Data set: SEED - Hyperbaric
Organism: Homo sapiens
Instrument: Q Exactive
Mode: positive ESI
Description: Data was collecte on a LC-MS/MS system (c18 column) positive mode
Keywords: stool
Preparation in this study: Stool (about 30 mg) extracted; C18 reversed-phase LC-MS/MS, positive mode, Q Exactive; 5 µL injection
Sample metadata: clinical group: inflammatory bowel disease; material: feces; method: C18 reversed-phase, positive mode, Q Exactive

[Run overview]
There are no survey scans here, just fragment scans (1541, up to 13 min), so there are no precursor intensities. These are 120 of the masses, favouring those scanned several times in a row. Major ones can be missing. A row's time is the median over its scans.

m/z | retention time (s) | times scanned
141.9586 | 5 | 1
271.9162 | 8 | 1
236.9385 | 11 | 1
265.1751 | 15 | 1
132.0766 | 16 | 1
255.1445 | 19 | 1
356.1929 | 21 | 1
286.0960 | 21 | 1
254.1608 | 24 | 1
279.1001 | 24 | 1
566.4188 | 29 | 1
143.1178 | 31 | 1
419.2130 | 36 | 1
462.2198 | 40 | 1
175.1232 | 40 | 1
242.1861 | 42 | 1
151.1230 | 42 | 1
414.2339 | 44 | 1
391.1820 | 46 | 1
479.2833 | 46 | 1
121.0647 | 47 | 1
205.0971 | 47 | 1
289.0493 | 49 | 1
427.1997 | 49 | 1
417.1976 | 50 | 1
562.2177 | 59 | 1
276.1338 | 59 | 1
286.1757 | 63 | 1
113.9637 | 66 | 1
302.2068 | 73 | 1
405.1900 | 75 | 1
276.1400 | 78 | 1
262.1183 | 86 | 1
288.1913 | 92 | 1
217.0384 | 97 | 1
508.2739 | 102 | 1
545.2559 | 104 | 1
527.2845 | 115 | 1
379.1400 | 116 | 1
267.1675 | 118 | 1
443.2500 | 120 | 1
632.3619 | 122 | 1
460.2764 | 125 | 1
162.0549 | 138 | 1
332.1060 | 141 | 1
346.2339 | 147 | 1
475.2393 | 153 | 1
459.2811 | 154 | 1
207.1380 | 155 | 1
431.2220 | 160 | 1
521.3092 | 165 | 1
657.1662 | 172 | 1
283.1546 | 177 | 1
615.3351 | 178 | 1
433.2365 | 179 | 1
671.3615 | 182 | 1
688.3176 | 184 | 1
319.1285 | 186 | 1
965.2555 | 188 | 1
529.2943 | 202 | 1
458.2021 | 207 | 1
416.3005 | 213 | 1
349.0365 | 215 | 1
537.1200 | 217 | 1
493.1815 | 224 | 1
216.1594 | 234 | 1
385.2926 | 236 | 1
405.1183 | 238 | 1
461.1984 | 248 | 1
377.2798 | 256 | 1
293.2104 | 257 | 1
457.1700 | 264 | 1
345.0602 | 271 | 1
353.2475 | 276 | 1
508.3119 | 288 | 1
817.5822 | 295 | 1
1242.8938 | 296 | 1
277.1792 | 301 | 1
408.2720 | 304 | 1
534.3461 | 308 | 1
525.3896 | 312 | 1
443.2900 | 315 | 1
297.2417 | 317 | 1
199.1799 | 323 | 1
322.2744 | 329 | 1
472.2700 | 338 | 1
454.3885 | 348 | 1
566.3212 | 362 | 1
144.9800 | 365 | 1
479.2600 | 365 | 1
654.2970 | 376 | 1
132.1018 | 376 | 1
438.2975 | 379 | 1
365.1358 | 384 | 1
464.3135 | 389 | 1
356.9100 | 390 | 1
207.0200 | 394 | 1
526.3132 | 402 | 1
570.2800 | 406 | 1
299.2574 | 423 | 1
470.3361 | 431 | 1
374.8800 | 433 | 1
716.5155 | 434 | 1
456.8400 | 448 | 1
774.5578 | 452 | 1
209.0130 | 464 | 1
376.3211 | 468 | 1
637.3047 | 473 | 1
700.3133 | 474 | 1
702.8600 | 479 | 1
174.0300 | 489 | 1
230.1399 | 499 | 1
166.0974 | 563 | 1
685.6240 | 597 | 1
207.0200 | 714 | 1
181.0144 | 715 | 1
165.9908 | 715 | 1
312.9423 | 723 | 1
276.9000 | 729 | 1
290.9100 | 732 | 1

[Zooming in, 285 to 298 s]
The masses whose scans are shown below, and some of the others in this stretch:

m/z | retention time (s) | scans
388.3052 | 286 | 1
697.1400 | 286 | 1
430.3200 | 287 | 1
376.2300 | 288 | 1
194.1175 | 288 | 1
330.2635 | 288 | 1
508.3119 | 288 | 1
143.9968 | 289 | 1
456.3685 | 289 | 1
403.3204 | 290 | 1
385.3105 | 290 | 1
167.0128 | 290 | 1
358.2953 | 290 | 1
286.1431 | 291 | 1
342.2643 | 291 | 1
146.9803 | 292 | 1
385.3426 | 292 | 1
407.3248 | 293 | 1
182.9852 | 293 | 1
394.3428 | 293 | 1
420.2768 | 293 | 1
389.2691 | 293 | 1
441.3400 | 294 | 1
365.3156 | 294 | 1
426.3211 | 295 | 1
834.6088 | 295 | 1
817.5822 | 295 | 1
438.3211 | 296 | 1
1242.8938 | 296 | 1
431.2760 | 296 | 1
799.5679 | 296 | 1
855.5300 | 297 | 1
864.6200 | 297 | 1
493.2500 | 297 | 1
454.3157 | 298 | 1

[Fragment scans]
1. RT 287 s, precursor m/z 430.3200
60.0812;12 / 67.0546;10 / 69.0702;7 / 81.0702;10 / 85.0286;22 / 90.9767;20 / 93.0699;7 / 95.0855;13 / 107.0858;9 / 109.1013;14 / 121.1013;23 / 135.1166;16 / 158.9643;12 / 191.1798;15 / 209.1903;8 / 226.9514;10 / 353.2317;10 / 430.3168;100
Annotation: Fragments with one fitting formula: 135.1166 C10H15+, 121.1013 C9H13+, 109.1013 C8H13+, 107.0858 C8H11+, 95.0855 C7H11+, 93.0699 C7H9+, 85.0286 C4H5O2+, 81.0702 C6H9+, 69.0702 C5H9+, 67.0546 C5H7+, 60.0812 C3H10N+.

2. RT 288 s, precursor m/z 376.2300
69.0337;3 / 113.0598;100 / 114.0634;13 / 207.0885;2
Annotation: Tentative formulas, best first: C16H35NNaO7+, score 0.75; C22H34NO2S+, score 0.12. If right, neutral C16H35NO7, [M+Na]+. Fragments with one fitting formula: 113.0598 C6H9O2+.

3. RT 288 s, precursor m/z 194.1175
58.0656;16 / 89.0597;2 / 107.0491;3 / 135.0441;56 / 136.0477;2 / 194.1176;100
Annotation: [M]+ of C11H16NO2; best candidate, uncertain: (4-carboxyphenyl)methyl-trimethylazanium, C[N+](C)(C)Cc1ccc(C(=O)O)cc1.
Candidates for C11H16NO2 [M]+, with the chance of each:
(4-carboxyphenyl)methyl-trimethylazanium, C[N+](C)(C)Cc1ccc(C(=O)O)cc1, p=0.58
(3-carboxyphenyl)methyl-trimethylazanium, C[N+](C)(C)Cc1cccc(C(=O)O)c1, p=0.06
something else, p=0.36
Fragment ions:
58.0656 = C3H8N+
107.0491 = C7H7O+ (loss of C4H9NO)
135.0441 = C8H7O2+ (loss of C3H9N)
194.1176 = precursor

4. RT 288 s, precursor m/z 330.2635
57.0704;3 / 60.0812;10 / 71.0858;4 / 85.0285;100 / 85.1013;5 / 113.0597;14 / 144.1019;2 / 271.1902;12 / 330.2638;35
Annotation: CAR 11:0, C18H35NO4, [M+H]+; acylcarnitine by its class-specific fragments.
Fragment ions:
60.0812 = C3H10N+
85.0285 = C4H5O2+
85.1013 = C6H13+
113.0597 = C6H9O2+
271.1902 = C15H27O4+ (loss of C3H9N)
330.2638 = precursor

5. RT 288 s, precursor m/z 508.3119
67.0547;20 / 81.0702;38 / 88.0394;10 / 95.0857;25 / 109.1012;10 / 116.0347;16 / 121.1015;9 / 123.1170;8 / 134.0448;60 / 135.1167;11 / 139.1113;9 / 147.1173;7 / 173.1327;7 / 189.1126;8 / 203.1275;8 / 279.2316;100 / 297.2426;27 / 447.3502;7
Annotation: Ion formula C24H46NO10+; adduct and structure open. Likely class: Fatty Acyls.
Fragment ions:
67.0547 = C5H7+
81.0702 = C6H9+
95.0857 = C7H11+
109.1012 = C8H13+
121.1015 = C9H13+
123.1170 = C9H15+
135.1167 = C10H15+
139.1113 = C9H15O+
147.1173 = C11H15+
173.1327 = C13H17+
189.1126 = C9H17O4+
203.1275 = C10H19O4+
279.2316 = C18H31O2+
297.2426 = C18H33O3+

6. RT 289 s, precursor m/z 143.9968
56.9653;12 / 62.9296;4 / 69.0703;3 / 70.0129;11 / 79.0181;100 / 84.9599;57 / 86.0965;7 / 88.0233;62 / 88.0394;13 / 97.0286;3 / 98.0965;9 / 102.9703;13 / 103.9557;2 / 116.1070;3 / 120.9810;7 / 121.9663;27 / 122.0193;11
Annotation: Fragments with one fitting formula: 79.0181 C5H3O+.

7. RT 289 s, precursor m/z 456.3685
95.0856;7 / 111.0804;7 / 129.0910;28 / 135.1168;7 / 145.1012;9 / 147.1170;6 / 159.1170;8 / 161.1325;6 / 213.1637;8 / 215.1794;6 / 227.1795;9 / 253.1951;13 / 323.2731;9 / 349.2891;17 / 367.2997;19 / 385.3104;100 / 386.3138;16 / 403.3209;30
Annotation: [M+NH4]+ of C26H46O5; a weak lead is CC(O)C(O)CCC(C)C1CCC2C3C(O)CC4CC(O)CCC4(C)C3CC(O)C12C or something close to it.
Candidates for C26H46O5 [M+NH4]+, with the chance of each:
CC(O)C(O)CCC(C)C1CCC2C3C(O)CC4CC(O)CCC4(C)C3CC(O)C12C, p=0.22
CC(CCC(O)CCO)C1CCC2C3C(O)CC4CC(O)CCC4(C)C3CC(O)C12C, p=0.13
something else, p=0.65
Fragment ions:
95.0856 = C7H11+
111.0804 = C7H11O+
129.0910 = C7H13O2+
135.1168 = C10H15+
145.1012 = C11H13+
147.1170 = C11H15+
159.1170 = C12H15+
161.1325 = C12H17+
213.1637 = C16H21+
215.1794 = C16H23+
227.1795 = C17H23+
323.2731 = C24H35+
367.2997 = C26H39O+
385.3104 = C26H41O2+
403.3209 = C26H43O3+ (loss of 2 H2O + NH3)

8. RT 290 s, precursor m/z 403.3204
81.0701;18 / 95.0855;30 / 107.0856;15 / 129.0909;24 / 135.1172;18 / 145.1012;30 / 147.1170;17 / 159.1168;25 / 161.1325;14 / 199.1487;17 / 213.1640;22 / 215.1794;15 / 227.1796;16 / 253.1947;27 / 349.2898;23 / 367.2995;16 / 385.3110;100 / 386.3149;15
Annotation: Appears at about the same time as scan 7, and together they fit one molecule, C26H46O5, as [M+NH4]+ there and [M+H-2H2O]+ here. That would make the ion C26H43O3+.
Fragment ions:
81.0701 = C6H9+
95.0855 = C7H11+
107.0856 = C8H11+
129.0909 = C7H13O2+
135.1172 = C10H15+
145.1012 = C11H13+
147.1170 = C11H15+
159.1168 = C12H15+
161.1325 = C12H17+
199.1487 = C15H19+
213.1640 = C16H21+
215.1794 = C16H23+
227.1796 = C17H23+
349.2898 = C26H37+ (loss of 3 H2O)
367.2995 = C26H39O+ (loss of 2 H2O)
385.3110 = C26H41O2+ (loss of H2O)

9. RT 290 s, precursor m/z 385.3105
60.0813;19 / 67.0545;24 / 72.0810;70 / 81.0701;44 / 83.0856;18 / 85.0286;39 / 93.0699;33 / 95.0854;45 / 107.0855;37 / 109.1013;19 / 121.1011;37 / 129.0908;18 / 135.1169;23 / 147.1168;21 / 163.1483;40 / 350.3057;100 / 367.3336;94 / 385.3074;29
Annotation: Ion formula C26H41O2+; adduct and structure open. Likely class: Steroids and steroid derivatives.
Fragment ions:
67.0545 = C5H7+
81.0701 = C6H9+
83.0856 = C6H11+
85.0286 = C4H5O2+
93.0699 = C7H9+
95.0854 = C7H11+
107.0855 = C8H11+
109.1013 = C8H13+
121.1011 = C9H13+
129.0908 = C7H13O2+
135.1169 = C10H15+
147.1168 = C11H15+
163.1483 = C12H19+
385.3074 = precursor

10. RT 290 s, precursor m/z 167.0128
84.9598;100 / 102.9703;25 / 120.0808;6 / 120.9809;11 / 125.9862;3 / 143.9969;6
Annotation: Likely inorganic or metal-containing ion.

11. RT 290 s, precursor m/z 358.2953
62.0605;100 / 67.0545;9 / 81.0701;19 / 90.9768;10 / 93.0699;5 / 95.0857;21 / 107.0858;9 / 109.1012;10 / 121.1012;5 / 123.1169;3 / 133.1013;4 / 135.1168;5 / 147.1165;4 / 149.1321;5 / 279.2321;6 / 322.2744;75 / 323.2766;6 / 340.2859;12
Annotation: Ion formula C20H40NO4+; adduct and structure open. Likely class: Organonitrogen compounds.
Fragment ions:
62.0605 = C2H8NO+
67.0545 = C5H7+
81.0701 = C6H9+
93.0699 = C7H9+
95.0857 = C7H11+
107.0858 = C8H11+
109.1012 = C8H13+
121.1012 = C9H13+
133.1013 = C10H13+
135.1168 = C10H15+
149.1321 = C11H17+
279.2321 = C18H31O2+
322.2744 = C20H36NO2+ (loss of 2 H2O)
340.2859 = C20H38NO3+ (loss of H2O)

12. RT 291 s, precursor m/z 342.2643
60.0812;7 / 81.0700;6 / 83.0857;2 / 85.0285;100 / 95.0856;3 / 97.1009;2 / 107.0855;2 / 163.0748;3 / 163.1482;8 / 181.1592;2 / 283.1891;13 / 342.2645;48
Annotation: Lipid: CAR 12:1 (C19H35NO4, [M+H]+).
Fragment ions:
60.0812 = C3H10N+
81.0700 = C6H9+
85.0285 = C4H5O2+
163.1482 = C12H19+
342.2645 = precursor

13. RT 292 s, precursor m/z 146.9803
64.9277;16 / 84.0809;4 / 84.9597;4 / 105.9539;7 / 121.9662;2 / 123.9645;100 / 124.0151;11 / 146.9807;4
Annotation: Likely inorganic or metal-containing ion. This scan alone may not settle the call.

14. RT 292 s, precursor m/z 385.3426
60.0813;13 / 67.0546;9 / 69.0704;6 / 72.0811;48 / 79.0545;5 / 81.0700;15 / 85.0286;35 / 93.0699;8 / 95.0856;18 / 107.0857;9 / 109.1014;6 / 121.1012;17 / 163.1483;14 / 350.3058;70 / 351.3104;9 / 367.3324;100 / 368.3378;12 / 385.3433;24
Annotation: Likely formula C22H44N2O3 ([M+H]+, ion C22H45N2O3+).
Fragment ions:
60.0813 = C3H10N+
67.0546 = C5H7+
69.0704 = C5H9+
72.0811 = C4H10N+
79.0545 = C6H7+
81.0700 = C6H9+
85.0286 = C4H5O2+
93.0699 = C7H9+
95.0856 = C7H11+
107.0857 = C8H11+
109.1014 = C8H13+
121.1012 = C9H13+
163.1483 = C12H19+
350.3058 = C22H40NO2+ (loss of H2O + NH3)
367.3324 = C22H43N2O2+ (loss of H2O)
385.3433 = precursor

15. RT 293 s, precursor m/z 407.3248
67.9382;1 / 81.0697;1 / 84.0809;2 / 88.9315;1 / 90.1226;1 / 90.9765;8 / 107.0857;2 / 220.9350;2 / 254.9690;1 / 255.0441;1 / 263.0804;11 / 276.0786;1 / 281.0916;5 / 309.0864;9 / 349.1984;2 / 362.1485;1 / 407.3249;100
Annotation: Elutes with scan 14, and the two masses fit one molecule, C22H44N2O3, as [M+H]+ there and [M+Na]+ here. That would make the ion C22H44N2NaO3+.

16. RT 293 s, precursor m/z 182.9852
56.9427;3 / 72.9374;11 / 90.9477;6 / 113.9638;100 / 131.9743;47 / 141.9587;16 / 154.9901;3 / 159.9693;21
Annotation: Likely inorganic or metal-containing ion.

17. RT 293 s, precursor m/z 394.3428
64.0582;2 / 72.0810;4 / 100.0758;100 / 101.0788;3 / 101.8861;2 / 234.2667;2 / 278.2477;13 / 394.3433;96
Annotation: Likely formula C23H43N3O2 ([M+H]+, ion C23H44N3O2+).
Candidates for C23H43N3O2 [M+H]+, with the chance of each:
CCCCCC=CCC=CCCCC(=O)NCCCCNCCCNC(C)=O (in silico), p=0.15
something else, p=0.85
Fragment ions:
100.0758 = C5H10NO+
278.2477 = C18H32NO+
394.3433 = precursor

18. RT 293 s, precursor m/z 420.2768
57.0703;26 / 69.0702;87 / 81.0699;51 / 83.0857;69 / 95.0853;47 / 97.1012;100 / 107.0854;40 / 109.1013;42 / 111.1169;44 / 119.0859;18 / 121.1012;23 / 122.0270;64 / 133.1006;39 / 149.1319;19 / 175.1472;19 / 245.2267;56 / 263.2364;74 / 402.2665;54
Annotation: Likely formula C21H41NO5S ([M+H]+, ion C21H42NO5S+).
Fragment ions:
57.0703 = C4H9+
69.0702 = C5H9+
81.0699 = C6H9+
83.0857 = C6H11+
95.0853 = C7H11+
97.1012 = C7H13+
107.0854 = C8H11+
109.1013 = C8H13+
111.1169 = C8H15+
119.0859 = C9H11+
121.1012 = C9H13+
122.0270 = C3H8NO2S+
133.1006 = C10H13+
149.1319 = C11H17+
245.2267 = C18H29+
263.2364 = C18H31O+
402.2665 = C21H40NO4S+ (loss of H2O)

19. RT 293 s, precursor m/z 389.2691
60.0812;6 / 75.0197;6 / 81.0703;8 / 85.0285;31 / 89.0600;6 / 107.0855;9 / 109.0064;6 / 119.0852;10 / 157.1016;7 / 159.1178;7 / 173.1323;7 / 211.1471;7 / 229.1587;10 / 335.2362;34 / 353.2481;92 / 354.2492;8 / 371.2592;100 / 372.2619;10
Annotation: Likely formula C24H36O4 ([M+H]+, ion C24H37O4+). Likely class: Steroids and steroid derivatives.
Fragment ions:
81.0703 = C6H9+
85.0285 = C4H5O2+
107.0855 = C8H11+
119.0852 = C9H11+
157.1016 = C12H13+
159.1178 = C12H15+
173.1323 = C13H17+
229.1587 = C16H21O+
335.2362 = C24H31O+ (loss of 3 H2O)
353.2481 = C24H33O2+ (loss of 2 H2O)
371.2592 = C24H35O3+ (loss of H2O)

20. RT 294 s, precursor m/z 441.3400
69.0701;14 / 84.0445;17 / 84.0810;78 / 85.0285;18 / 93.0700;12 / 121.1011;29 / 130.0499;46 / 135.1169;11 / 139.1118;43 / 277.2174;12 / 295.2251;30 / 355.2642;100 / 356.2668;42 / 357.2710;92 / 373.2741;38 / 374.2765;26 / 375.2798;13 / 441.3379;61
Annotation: Fragments with one fitting formula: 139.1118 C9H15O+, 135.1169 C10H15+, 130.0499 C5H8NO3+, 121.1011 C9H13+, 93.0700 C7H9+, 85.0285 C4H5O2+, 84.0810 C5H10N+, 84.0445 C4H6NO+, 69.0701 C5H9+.

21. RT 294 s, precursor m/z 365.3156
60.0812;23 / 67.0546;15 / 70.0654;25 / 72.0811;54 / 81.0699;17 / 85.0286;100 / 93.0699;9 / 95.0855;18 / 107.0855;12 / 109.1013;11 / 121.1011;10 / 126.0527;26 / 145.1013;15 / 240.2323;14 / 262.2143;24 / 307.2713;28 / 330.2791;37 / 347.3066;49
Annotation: Ion formula probably C22H41N2O2+.
Fragment ions:
60.0812 = C3H10N+
67.0546 = C5H7+
70.0654 = C4H8N+
72.0811 = C4H10N+
81.0699 = C6H9+
85.0286 = C4H5O2+
93.0699 = C7H9+
95.0855 = C7H11+
107.0855 = C8H11+
109.1013 = C8H13+
121.1011 = C9H13+
145.1013 = C11H13+
240.2323 = C15H30NO+
330.2791 = C22H36NO+ (loss of H2O + NH3)
347.3066 = C22H39N2O+ (loss of H2O)

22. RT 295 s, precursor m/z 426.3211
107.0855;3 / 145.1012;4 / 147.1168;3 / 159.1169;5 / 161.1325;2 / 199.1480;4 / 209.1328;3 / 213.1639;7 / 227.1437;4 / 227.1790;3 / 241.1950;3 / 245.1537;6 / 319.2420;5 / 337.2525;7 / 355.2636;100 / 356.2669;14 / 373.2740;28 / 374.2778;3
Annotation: [M+NH4]+, C24H40O5, C(CC(C)C1CCC2C3C(O)CC4CC(O)CCC4(C)C3CC(O)C12C)C(=O)O, cholic acid [level 2] A positional isomer or stereoisomer could give the same spectrum.
Fragment ions:
107.0855 = C8H11+
145.1012 = C11H13+
147.1168 = C11H15+
159.1169 = C12H15+
161.1325 = C12H17+
199.1480 = C15H19+
209.1328 = C16H17+
213.1639 = C16H21+
227.1437 = C16H19O+
227.1790 = C17H23+
337.2525 = C24H33O+
355.2636 = C24H35O2+
373.2740 = C24H37O3+ (loss of 2 H2O + NH3)

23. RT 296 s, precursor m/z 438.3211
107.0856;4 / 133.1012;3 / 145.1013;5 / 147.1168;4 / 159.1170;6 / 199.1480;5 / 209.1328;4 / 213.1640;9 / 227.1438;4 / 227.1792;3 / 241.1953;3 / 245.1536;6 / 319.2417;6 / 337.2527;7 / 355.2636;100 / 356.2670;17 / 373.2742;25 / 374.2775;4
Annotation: Ion formula probably C25H44NO5+.
Fragment ions:
145.1013 = C11H13+
159.1170 = C12H15+
199.1480 = C15H19+
213.1640 = C16H21+
319.2417 = C24H31+
337.2527 = C24H33O+
355.2636 = C24H35O2+
373.2742 = C24H37O3+

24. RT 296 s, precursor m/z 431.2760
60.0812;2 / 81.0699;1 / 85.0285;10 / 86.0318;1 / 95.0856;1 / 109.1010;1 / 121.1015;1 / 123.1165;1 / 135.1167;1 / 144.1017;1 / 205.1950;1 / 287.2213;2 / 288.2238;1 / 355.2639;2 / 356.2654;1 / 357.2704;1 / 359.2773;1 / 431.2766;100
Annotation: Appears at about the same time as scan 22, and the two masses fit one molecule, C24H40O5, as [M+NH4]+ there and [M+Na]+ here. [M+Na]+ of C24H40O5; best candidate, uncertain: cholic acid, CC(CCC(=O)O)C1CCC2C3C(O)CC4CC(O)CCC4(C)C3CC(O)C12C. Likely class: Steroids and steroid derivatives. Another ion of the same compound would help confirm this.
Fragment ions:
81.0699 = C6H9+
85.0285 = C4H5O2+
95.0856 = C7H11+
109.1010 = C8H13+
121.1015 = C9H13+
123.1165 = C9H15+
135.1167 = C10H15+
205.1950 = C15H25+
287.2213 = C16H31O4+
355.2639 = C24H35O2+
431.2766 = precursor

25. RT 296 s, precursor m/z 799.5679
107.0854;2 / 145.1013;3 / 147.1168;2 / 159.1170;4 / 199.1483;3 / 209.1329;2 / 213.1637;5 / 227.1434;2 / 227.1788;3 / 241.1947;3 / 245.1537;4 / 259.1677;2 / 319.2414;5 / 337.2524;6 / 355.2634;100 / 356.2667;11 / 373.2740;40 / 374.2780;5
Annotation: Ion formula probably C48H79O9+. Another ion of the same compound would help confirm this.
Fragment ions:
213.1637 = C16H21+
245.1537 = C16H21O2+
319.2414 = C24H31+
337.2524 = C24H33O+
355.2634 = C24H35O2+
373.2740 = C24H37O3+

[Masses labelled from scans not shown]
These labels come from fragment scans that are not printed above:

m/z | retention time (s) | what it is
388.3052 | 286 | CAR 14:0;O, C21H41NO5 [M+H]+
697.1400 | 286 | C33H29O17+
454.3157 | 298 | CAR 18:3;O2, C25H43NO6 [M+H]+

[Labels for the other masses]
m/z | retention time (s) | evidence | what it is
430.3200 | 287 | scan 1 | not assigned
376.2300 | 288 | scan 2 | not assigned
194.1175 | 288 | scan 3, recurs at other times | tentatively (4-carboxyphenyl)methyl-trimethylazanium, C11H16NO2 [M]+, usually a lab contaminant (perhaps background, or a peak's tail)
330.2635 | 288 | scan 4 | CAR 11:0, C18H35NO4 [M+H]+
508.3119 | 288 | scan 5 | C24H46NO10+
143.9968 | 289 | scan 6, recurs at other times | not assigned (perhaps background, or a peak's tail)
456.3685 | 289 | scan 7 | tentatively CC(O)C(O)CCC(C)C1CCC2C3C(O)CC4CC(O)CCC4(C)C3CC(O)C12C or an isomer, C26H46O5 [M+NH4]+
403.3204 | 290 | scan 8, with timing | probably [M+H-2H2O]+ of the molecule that gives 456.3685 (C26H46O5)
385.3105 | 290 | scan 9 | C26H41O2+
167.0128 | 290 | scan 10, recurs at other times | probably an inorganic or metal-containing ion (perhaps background, or a peak's tail)
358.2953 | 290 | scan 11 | C20H40NO4+
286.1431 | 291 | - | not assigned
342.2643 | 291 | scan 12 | CAR 12:1, C19H35NO4 [M+H]+
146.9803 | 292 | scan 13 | probably an inorganic or metal-containing ion
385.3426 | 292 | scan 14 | probably C22H44N2O3 [M+H]+
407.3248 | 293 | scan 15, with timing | probably [M+Na]+ of the molecule that gives 385.3426 (C22H44N2O3)
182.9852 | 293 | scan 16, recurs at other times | probably an inorganic or metal-containing ion (perhaps background, or a peak's tail)
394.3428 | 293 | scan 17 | probably C23H43N3O2 [M+H]+
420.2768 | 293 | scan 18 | probably C21H41NO5S [M+H]+
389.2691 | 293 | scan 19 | probably C24H36O4 [M+H]+
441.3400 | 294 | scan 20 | not assigned
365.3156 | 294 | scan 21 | tentatively C22H41N2O2+
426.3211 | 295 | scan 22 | putatively cholic acid, C24H40O5 [M+NH4]+
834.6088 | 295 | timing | probably [2M+NH4]+ of the molecule that gives 426.3211 (putatively cholic acid)
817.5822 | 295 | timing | probably [2M+H]+ of the molecule that gives 426.3211 (putatively cholic acid)
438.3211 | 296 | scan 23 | tentatively C25H44NO5+
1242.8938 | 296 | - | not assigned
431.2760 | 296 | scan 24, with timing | probably [M+Na]+ of the molecule that gives 426.3211 (putatively cholic acid)
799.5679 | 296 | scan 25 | tentatively C48H79O9+
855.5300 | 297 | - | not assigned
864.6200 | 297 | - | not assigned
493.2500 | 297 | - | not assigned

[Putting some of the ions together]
- At 289 s, 2 masses probably come from one molecule, tentatively CC(O)C(O)CCC(C)C1CCC2C3C(O)CC4CC(O)CCC4(C)C3CC(O)C12C or an isomer (C26H46O5): 456.3685 [M+NH4]+ and 403.3204 [M+H-2H2O]+.
- At 292 s, 2 masses probably come from one molecule, C22H44N2O3: 385.3426 [M+H]+ and 407.3248 [M+Na]+.
- At 295 s, 4 masses probably come from one molecule, putatively cholic acid (C24H40O5): 426.3211 [M+NH4]+, 431.2760 [M+Na]+, 817.5822 [2M+H]+ and 834.6088 [2M+NH4]+.